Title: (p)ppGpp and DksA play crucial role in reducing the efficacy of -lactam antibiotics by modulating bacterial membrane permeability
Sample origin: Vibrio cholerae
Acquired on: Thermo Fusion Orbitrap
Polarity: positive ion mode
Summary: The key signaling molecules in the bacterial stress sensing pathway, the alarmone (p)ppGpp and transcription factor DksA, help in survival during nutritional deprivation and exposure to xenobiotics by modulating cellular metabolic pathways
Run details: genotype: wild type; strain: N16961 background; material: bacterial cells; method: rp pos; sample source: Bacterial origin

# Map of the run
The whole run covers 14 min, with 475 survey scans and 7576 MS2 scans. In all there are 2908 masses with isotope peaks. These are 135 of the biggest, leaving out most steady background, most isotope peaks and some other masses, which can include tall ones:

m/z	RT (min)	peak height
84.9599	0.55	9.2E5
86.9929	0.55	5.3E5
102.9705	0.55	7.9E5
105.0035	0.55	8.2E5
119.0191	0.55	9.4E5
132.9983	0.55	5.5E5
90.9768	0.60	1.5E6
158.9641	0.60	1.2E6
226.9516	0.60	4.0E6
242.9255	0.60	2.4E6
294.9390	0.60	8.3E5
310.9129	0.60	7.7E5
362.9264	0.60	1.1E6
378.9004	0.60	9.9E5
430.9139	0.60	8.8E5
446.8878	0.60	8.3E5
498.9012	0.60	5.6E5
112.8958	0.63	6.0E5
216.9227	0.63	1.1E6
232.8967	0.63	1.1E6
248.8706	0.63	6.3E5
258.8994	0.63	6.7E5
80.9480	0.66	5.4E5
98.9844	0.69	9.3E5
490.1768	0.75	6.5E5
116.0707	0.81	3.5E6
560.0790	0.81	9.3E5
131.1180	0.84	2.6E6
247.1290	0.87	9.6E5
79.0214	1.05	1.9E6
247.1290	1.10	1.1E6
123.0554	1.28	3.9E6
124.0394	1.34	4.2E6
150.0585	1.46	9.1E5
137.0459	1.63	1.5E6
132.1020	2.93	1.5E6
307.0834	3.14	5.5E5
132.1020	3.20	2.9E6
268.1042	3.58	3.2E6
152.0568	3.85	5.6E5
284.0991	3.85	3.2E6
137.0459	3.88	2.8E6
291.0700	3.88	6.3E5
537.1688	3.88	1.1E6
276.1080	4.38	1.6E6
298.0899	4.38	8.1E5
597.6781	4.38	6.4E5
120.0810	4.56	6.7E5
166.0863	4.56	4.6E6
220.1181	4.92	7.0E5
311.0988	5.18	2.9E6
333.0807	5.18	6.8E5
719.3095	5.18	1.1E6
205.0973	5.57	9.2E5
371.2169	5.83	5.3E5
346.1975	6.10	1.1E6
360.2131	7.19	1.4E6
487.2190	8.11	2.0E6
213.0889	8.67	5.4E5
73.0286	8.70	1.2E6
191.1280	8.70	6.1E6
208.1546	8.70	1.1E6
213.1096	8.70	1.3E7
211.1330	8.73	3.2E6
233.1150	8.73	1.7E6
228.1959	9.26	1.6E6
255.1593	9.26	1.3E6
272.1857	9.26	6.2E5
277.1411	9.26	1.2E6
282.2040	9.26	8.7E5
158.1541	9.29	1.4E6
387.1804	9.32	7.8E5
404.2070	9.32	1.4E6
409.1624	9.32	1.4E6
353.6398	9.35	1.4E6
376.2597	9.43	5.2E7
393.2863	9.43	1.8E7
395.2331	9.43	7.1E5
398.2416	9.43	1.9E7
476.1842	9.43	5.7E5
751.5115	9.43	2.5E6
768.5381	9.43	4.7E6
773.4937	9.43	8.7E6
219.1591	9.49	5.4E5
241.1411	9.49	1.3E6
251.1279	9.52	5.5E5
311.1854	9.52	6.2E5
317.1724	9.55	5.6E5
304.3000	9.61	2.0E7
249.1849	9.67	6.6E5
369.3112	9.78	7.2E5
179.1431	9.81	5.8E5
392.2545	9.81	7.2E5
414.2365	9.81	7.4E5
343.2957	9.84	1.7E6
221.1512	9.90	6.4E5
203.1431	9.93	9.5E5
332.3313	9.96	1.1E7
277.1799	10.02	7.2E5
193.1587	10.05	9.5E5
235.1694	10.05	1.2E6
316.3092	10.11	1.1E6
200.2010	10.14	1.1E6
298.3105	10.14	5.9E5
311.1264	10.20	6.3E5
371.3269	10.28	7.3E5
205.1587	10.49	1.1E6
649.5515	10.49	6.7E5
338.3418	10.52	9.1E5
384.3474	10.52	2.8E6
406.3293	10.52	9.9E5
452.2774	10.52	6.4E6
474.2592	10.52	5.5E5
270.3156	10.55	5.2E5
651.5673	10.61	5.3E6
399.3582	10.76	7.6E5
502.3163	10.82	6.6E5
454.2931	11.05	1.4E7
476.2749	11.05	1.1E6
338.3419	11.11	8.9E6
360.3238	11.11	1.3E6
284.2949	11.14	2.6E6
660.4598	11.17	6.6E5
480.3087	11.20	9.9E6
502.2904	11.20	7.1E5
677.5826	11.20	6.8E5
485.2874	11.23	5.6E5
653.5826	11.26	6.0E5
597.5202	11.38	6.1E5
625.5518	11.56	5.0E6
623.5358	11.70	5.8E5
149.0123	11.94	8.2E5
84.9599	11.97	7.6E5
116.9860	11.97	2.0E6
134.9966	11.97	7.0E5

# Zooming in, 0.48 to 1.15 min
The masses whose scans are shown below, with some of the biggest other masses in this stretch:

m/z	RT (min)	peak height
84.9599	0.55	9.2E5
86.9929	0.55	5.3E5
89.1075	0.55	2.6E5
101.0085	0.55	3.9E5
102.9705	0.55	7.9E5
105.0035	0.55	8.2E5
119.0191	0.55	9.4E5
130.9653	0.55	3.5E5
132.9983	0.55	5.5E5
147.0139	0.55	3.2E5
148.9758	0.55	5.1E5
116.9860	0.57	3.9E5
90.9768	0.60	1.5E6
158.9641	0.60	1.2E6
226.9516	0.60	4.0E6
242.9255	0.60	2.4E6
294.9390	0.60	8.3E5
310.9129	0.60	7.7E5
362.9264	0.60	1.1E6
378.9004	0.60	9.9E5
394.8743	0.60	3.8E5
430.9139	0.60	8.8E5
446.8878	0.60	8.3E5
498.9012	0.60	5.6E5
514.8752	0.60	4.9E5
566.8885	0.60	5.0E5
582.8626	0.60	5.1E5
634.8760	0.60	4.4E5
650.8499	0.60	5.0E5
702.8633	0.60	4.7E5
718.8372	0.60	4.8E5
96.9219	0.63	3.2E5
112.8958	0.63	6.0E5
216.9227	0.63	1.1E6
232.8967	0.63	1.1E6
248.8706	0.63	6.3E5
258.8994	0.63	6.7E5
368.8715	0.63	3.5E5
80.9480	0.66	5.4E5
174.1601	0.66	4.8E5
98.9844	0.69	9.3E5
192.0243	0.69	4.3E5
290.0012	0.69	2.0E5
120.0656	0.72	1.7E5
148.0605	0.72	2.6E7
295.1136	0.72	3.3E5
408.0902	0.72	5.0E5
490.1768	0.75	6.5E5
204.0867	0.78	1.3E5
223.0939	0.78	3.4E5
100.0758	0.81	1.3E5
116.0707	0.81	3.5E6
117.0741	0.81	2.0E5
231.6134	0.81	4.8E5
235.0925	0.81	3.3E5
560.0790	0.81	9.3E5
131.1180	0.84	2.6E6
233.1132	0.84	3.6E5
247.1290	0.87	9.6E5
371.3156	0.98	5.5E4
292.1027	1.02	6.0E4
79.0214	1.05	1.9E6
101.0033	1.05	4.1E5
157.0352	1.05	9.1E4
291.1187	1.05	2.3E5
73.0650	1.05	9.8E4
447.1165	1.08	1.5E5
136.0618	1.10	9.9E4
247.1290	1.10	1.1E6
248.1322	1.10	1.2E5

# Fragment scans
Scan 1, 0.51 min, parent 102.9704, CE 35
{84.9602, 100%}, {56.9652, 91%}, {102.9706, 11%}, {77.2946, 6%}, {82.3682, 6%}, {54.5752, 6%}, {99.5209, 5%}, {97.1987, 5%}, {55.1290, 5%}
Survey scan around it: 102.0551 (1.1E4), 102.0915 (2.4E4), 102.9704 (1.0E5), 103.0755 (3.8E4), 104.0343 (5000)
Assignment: Reads as inorganic or metal-containing ion.

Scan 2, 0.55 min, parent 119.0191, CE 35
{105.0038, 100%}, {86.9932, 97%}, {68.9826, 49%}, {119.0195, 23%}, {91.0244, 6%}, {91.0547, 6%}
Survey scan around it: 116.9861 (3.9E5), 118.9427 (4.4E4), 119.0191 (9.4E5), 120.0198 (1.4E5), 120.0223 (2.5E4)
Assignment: Probably not a sample metabolite as such: magnesium adduct ion, MgC2H7O4+.

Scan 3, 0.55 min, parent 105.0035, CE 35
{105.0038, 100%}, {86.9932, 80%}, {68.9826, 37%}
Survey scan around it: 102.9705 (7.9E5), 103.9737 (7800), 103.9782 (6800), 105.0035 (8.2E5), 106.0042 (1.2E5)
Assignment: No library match. No formula scored well. Precursor loses H2O to 86.9932, 2 H2O to 68.9826.

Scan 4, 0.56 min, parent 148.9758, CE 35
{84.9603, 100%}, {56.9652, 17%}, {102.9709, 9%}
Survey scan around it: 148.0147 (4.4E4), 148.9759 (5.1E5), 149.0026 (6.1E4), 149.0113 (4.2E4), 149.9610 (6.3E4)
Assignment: Reads as inorganic or metal-containing ion.

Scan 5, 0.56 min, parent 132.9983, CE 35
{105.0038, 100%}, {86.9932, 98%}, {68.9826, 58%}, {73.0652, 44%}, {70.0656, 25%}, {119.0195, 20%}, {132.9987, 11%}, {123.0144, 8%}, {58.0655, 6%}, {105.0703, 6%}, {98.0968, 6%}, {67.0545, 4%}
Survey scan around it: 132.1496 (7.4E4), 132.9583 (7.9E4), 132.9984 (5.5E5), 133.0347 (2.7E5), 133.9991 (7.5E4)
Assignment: Probably not a sample metabolite as such: magnesium adduct ion, MgC2H5O5+.

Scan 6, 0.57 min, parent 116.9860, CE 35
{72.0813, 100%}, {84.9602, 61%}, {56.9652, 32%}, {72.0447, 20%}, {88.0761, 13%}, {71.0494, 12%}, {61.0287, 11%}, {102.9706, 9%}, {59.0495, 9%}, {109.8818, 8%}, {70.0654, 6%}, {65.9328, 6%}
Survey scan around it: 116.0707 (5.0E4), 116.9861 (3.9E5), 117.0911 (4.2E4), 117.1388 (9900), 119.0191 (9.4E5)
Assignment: Probably not a sample metabolite as such: calcium adduct ion, CaC2H5O3+.

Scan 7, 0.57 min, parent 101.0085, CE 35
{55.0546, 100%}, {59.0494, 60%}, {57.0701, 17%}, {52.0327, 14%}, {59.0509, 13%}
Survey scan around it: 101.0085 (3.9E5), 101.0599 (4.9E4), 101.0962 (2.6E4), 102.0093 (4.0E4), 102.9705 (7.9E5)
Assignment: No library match. No formula scored well.

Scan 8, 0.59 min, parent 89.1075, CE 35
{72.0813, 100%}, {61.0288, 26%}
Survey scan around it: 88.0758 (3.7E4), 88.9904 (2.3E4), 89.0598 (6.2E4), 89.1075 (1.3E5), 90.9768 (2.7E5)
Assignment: Putrescine, NCCCCN; C4H12N2, [M+H]+. No standard was run.
Chance of each structure for C4H12N2 [M+H]+:
Putrescine, NCCCCN 93%
not listed 7%
Peak assignments:
72.0813 C4H10N+ loss of NH3

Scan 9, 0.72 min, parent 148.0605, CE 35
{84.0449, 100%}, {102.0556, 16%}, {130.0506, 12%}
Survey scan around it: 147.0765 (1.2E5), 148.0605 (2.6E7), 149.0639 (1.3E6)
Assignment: glutamic acid, NC(CCC(=O)O)C(=O)O; C5H9NO4, [M+H]+. No standard was run.
Chance of each structure for C5H9NO4 [M+H]+:
glutamic acid, NC(CCC(=O)O)C(=O)O 94%
not listed 6%
Peak assignments:
130.0506 C5H8NO3+ loss of H2O
102.0556 C4H8NO2+ loss of CH2O2
84.0449 C4H6NO+ loss of CH2O2 + H2O

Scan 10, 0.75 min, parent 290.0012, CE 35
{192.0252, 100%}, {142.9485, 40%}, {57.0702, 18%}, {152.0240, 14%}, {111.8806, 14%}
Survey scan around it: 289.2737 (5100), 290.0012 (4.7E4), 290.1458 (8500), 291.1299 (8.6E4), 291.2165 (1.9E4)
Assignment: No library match. No formula scored well. Precursor loses H3PO4 to 192.0252. Small ions: 57.0702 C4H9+.

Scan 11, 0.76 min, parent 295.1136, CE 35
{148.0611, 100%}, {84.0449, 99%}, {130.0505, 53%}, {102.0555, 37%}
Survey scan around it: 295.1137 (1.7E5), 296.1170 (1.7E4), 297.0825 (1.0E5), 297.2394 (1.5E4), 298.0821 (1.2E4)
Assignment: Appears at about the same time as scan 9, and together they fit one molecule, C5H9NO4, as [M+H]+ there and [2M+H]+ here. So this ion is probably C10H19N2O8+.
Peak assignments:
148.0611 C5H10NO4+
130.0505 C5H8NO3+
102.0555 C4H8NO2+
84.0449 C4H6NO+

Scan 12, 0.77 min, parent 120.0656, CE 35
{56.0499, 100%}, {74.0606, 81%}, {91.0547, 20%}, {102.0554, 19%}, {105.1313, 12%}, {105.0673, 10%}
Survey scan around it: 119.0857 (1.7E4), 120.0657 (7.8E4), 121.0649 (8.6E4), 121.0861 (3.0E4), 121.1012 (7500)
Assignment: C4H10NO3+; most likely C4H9NO3 as [M+H]+. No structure assigned. Class: Carboxylic acids and derivatives.
Chance of each structure for C4H9NO3 [M+H]+:
threonine, CC(O)C(N)C(=O)O 16%
not listed 84%
Peak assignments:
102.0554 C4H8NO2+ loss of H2O
74.0606 C3H8NO+ loss of CH2O2
56.0499 C3H6N+ loss of CH2O2 + H2O

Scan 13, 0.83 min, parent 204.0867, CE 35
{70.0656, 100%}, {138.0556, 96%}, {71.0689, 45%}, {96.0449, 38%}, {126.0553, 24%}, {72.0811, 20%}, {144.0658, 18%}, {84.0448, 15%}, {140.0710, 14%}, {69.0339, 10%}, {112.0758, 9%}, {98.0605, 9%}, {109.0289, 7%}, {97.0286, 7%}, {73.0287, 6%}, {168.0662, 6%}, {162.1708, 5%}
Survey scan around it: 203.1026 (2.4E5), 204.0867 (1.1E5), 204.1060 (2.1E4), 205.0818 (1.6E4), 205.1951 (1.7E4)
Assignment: [M+H-H2O]+ of C8H15NO6; a weak lead is N-acetylglucosamine, CC(=O)NC1C(O)OC(CO)C(O)C1O or something close to it. Class: Organooxygen compounds.
Chance of each structure:
N-acetylglucosamine, CC(=O)NC1C(O)OC(CO)C(O)C1O as [M+H-H2O]+ 27%
N-Acetyl-D-Mannosamine, CC(=O)NC(C=O)C(O)C(O)C(O)CO as [M+H-H2O]+ 12%
CC(=O)NC1C2OCC(O2)C(O)C1O as [M+H]+ 10%
CC(=O)NC1C(O)C(O)OC(CO)C1O as [M+H-H2O]+ 4%
not listed 47%
Peak assignments:
168.0662 C8H10NO3+ loss of 2 H2O
144.0658 C6H10NO3+ loss of C2H4O2
140.0710 C7H10NO2+ loss of CH2O2 + H2O
138.0556 C7H8NO2+
126.0553 C6H8NO2+ loss of C2H6O3
112.0758 C6H10NO+ loss of C2H4O4
109.0289 C6H5O2+
98.0605 C5H8NO+
97.0286 C5H5O2+
96.0449 C5H6NO+
84.0448 C4H6NO+
73.0287 C3H5O2+
72.0811 C4H10N+
70.0656 C4H8N+
69.0339 C4H5O+

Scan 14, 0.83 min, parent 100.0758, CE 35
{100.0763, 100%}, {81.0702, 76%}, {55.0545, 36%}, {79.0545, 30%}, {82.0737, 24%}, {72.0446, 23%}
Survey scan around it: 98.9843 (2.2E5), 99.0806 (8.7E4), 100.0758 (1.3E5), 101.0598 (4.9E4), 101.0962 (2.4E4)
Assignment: Composition C5H10NO+; not identified further.

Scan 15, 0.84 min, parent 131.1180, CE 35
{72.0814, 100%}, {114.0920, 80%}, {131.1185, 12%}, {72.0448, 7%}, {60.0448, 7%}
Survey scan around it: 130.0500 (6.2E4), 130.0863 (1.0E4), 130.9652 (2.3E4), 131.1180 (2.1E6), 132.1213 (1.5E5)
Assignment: Composition C6H15N2O+; not identified further.
Peak assignments:
131.1185 C6H15N2O+ (precursor)
114.0920 C6H12NO+ loss of NH3
72.0814 C4H10N+ loss of C2H5NO
72.0448 C3H6NO+ loss of C3H9N
60.0448 C2H6NO+ loss of C4H9N

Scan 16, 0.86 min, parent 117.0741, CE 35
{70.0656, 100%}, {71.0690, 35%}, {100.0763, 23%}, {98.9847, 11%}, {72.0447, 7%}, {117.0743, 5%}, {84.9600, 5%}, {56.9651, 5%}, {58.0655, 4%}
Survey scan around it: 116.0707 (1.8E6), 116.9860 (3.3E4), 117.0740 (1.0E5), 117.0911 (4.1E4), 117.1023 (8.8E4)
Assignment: Likely Proline, O=C(O)C1CCCN1 (C5H9NO2, [M+H]+). What was isolated is the M+1 isotope of that ion. The spectrum may be mixed.

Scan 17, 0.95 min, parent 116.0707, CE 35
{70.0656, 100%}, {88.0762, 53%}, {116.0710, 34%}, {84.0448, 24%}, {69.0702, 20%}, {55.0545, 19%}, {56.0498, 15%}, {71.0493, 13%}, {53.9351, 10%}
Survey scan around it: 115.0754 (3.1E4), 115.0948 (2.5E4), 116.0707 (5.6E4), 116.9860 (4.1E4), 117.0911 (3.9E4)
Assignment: Composition C5H10NO2+; not identified further.
Peak assignments:
116.0710 C5H10NO2+ (precursor)
88.0762 C4H10NO+ loss of CO
84.0448 C4H6NO+ loss of CH4O
71.0493 C4H7O+ loss of CH3NO
70.0656 C4H8N+ loss of CH2O2
56.0498 C3H6N+ loss of C2H4O2
55.0545 C4H7+ loss of CH3NO2

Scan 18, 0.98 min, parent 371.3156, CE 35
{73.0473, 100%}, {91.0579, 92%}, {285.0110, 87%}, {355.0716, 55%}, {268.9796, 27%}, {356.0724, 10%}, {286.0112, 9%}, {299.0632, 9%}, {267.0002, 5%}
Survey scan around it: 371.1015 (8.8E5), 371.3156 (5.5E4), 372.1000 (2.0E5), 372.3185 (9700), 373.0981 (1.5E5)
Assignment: Tentative composition C22H43O4+. The call may need more than this one scan. Much of the strong signal is not assigned to this ion. The spectrum may be mixed.

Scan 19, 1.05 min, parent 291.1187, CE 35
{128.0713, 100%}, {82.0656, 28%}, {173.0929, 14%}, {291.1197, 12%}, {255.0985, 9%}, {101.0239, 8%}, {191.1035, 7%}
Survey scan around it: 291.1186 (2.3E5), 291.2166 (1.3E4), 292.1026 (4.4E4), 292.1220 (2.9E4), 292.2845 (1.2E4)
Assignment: [M+H]+ of C11H18N2O7; best candidate, uncertain: N-succinyl-LL-2,6-diaminopimelic acid, NC(CCCC(NC(=O)CCC(=O)O)C(=O)O)C(=O)O. Class: Carboxylic acids and derivatives.
Chance of each structure for C11H18N2O7 [M+H]+:
N-succinyl-LL-2,6-diaminopimelic acid, NC(CCCC(NC(=O)CCC(=O)O)C(=O)O)C(=O)O 68%
not listed 32%
Peak assignments:
291.1197 C11H19N2O7+ (precursor)
255.0985 C11H15N2O5+ loss of 2 H2O
191.1035 C7H15N2O4+
173.0929 C7H13N2O3+
128.0713 C6H10NO2+
101.0239 C4H5O3+
82.0656 C5H8N+

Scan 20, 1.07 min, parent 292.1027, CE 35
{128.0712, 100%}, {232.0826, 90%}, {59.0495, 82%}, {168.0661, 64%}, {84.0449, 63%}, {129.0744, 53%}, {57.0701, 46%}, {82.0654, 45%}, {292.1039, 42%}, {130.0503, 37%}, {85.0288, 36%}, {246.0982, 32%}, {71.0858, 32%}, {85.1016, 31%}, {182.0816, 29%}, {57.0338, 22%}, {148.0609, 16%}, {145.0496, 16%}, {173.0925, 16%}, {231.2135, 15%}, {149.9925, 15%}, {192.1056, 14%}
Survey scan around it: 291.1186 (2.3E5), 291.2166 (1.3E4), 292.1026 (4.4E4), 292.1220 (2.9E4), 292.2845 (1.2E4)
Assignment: Tentative composition C11H18NO8+.
Peak assignments:
292.1039 C11H18NO8+ (precursor)
246.0982 C10H16NO6+ loss of CH2O2
232.0826 C9H14NO6+ loss of C2H4O2
182.0816 C9H12NO3+
168.0661 C8H10NO3+
148.0609 C5H10NO4+
145.0496 C6H9O4+
130.0503 C5H8NO3+
128.0712 C6H10NO2+
85.1016 C6H13+
85.0288 C4H5O2+
84.0449 C4H6NO+
82.0654 C5H8N+
71.0858 C5H11+
59.0495 C3H7O+
57.0701 C4H9+
57.0338 C3H5O+

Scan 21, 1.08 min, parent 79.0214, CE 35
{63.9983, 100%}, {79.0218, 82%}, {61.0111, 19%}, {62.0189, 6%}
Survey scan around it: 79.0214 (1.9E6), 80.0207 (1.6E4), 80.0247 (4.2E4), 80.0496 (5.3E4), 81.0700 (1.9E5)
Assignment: Likely Dimethyl sulfoxide, C[S+](C)[O-] or a close isomer (C2H6OS, [M+H]+).
Chance of each structure for C2H6OS [M+H]+:
Dimethyl sulfoxide, C[S+](C)[O-] 45%
not listed 55%
Peak assignments:
79.0218 C2H7OS+ (precursor)
61.0111 C2H5S+ loss of H2O

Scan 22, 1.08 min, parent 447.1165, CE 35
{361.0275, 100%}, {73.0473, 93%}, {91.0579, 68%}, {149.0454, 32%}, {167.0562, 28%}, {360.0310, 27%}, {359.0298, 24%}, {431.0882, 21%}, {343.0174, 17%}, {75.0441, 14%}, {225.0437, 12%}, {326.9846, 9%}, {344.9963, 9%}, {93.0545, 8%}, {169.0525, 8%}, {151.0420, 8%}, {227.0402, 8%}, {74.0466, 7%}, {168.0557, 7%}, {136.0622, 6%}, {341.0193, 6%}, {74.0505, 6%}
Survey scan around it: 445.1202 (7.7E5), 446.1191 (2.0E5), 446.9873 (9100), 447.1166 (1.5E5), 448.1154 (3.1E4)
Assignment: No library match. No formula scored well. Small ions: 149.0454 C5H9O5+, 136.0622 C5H6N5+, 75.0441 C3H7O2+.

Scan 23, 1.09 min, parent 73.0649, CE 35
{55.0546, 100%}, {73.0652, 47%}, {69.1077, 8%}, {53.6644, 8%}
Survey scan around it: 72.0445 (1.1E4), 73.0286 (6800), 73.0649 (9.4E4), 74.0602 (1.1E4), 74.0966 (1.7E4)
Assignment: C4H9O+; most likely C4H8O as [M+H]+. No structure assigned. This scan alone may not settle the call.
Chance of each structure for C4H8O [M+H]+:
2-methylpropanal, CC(C)C=O 19%
Butanone, CCC(C)=O 8%
3-Buten-1-ol, C=CCCO 7%
Cyclobutanol, OC1CCC1 5%
Tetrahydrofuran, C1CCOC1 3%
not listed 58%
Peak assignments:
73.0652 C4H9O+ (precursor)
55.0546 C4H7+ loss of H2O

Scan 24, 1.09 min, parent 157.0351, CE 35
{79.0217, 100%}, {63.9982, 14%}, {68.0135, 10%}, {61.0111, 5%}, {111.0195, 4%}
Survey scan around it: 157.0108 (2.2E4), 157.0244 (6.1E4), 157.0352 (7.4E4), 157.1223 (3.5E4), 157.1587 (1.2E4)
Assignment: Elutes with scan 21, and the two masses fit one molecule, C2H6OS, as [M+H]+ there and [2M+H]+ here. So this ion is probably C4H13O2S2+.
Peak assignments:
79.0217 C2H7OS+ loss of C2H6OS
61.0111 C2H5S+

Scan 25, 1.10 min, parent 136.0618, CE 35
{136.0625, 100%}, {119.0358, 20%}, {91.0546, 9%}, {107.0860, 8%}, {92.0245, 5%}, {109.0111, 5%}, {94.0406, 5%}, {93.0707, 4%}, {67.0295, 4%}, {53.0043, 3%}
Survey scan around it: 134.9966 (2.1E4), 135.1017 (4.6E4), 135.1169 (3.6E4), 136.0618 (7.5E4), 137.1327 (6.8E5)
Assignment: Composition C5H6N5+; not identified further. This scan alone may not settle the call.
Peak assignments:
136.0625 C5H6N5+ (precursor)
119.0358 C5H3N4+ loss of NH3
94.0406 C4H4N3+ loss of CH2N2
92.0245 C4H2N3+ loss of CH4N2
67.0295 C3H3N2+ loss of C2H3N3

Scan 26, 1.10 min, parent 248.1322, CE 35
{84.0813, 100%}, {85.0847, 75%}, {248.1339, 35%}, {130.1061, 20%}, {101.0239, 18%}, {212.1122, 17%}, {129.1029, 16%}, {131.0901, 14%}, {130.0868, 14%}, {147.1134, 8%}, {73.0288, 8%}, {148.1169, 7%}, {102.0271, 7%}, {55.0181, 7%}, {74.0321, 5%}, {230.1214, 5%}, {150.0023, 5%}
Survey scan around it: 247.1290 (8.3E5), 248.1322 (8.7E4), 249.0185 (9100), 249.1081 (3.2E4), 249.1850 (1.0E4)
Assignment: [M+H]+ of C10H18N2O5; best candidate, uncertain: 6-amino-2-(3-carboxypropanoylamino)hexanoic acid, NCCCCC(NC(=O)CCC(=O)O)C(=O)O. What was isolated is the M+1 isotope of that ion.

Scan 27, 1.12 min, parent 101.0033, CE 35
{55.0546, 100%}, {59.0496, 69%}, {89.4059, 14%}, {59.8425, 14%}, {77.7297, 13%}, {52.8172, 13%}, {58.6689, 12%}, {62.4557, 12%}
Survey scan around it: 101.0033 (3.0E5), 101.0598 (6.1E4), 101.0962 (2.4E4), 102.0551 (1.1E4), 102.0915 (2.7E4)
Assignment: Comes out with scan 21, and the two masses fit one molecule, C2H6OS, as [M+H]+ there and [M+Na]+ here. So this ion is probably C2H6NaOS+.

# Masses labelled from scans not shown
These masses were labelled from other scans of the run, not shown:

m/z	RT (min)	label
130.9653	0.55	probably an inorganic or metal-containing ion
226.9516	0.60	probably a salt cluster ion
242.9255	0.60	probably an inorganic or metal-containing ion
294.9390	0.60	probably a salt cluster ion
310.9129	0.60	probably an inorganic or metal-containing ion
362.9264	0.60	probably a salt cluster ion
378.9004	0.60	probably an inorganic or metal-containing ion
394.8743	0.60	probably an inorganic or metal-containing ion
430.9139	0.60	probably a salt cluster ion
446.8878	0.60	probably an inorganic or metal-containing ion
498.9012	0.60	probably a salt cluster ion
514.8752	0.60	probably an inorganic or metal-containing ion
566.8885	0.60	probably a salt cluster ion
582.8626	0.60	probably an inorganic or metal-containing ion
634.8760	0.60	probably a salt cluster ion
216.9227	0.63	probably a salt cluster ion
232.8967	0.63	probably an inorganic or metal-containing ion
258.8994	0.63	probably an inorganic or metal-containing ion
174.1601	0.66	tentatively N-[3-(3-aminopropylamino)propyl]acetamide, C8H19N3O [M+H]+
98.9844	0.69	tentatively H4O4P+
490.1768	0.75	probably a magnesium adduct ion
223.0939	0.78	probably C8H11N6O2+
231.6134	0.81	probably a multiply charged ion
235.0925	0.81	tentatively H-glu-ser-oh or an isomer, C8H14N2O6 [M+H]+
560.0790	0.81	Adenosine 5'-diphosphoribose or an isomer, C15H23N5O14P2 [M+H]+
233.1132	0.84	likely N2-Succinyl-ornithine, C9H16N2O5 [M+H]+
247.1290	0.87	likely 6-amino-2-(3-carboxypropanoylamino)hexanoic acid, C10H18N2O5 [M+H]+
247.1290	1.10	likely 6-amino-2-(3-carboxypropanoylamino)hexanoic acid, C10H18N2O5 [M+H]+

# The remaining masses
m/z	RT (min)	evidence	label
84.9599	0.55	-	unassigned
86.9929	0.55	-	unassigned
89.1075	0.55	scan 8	Putrescine, C4H12N2 [M+H]+
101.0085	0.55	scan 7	unassigned
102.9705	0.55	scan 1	probably an inorganic or metal-containing ion
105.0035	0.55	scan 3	unassigned
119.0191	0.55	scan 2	probably a magnesium adduct ion
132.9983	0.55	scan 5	probably a magnesium adduct ion
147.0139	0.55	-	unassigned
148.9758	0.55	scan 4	probably an inorganic or metal-containing ion
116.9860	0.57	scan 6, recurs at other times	probably a calcium adduct ion (perhaps background, or a peak's tail)
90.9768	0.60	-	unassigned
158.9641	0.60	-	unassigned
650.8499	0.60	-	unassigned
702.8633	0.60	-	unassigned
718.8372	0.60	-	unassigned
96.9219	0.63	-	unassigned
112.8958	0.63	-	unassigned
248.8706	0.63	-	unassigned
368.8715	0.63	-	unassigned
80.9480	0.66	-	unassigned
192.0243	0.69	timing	probably [M+2Na-H]+ of the molecule that gives 148.0605 (glutamic acid)
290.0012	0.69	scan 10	unassigned
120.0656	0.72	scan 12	probably C4H9NO3 [M+H]+
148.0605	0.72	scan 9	glutamic acid, C5H9NO4 [M+H]+
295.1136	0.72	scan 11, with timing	probably [2M+H]+ of the molecule that gives 148.0605 (glutamic acid)
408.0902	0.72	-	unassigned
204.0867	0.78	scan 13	tentatively N-acetylglucosamine or an isomer, C8H15NO6 [M+H-H2O]+
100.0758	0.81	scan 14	probably C5H10NO+
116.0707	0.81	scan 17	C5H10NO2+
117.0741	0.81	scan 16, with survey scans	probably an isotope peak of 116.0707
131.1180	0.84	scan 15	C6H15N2O+
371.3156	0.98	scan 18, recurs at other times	tentatively C22H43O4+ (the spectrum may be mixed) (perhaps background, or a peak's tail)
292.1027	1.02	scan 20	tentatively C11H18NO8+
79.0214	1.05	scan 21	likely Dimethyl sulfoxide or an isomer, C2H6OS [M+H]+, usually a lab contaminant
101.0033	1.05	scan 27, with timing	probably [M+Na]+ of the molecule that gives 79.0214 (likely Dimethyl sulfoxide or an isomer), usually a lab contaminant
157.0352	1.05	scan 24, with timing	probably [2M+H]+ of the molecule that gives 79.0214 (likely Dimethyl sulfoxide or an isomer), usually a lab contaminant
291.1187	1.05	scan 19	tentatively N-succinyl-LL-2,6-diaminopimelic acid, C11H18N2O7 [M+H]+
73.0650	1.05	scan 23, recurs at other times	probably C4H8O [M+H]+ (perhaps background, or a peak's tail)
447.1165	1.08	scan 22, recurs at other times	unassigned (perhaps background, or a peak's tail)
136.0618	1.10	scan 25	probably C5H6N5+
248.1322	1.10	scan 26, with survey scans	probably an isotope peak of 247.1290

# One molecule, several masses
- At 0.72 min, 3 masses probably come from one molecule, glutamic acid (C5H9NO4): 148.0605 [M+H]+, 192.0243 [M+2Na-H]+ and 295.1136 [2M+H]+.
- At 1.05 min, 3 masses probably come from one molecule, likely Dimethyl sulfoxide or an isomer (C2H6OS), usually a lab contaminant: 79.0214 [M+H]+, 101.0033 [M+Na]+ and 157.0352 [2M+H]+.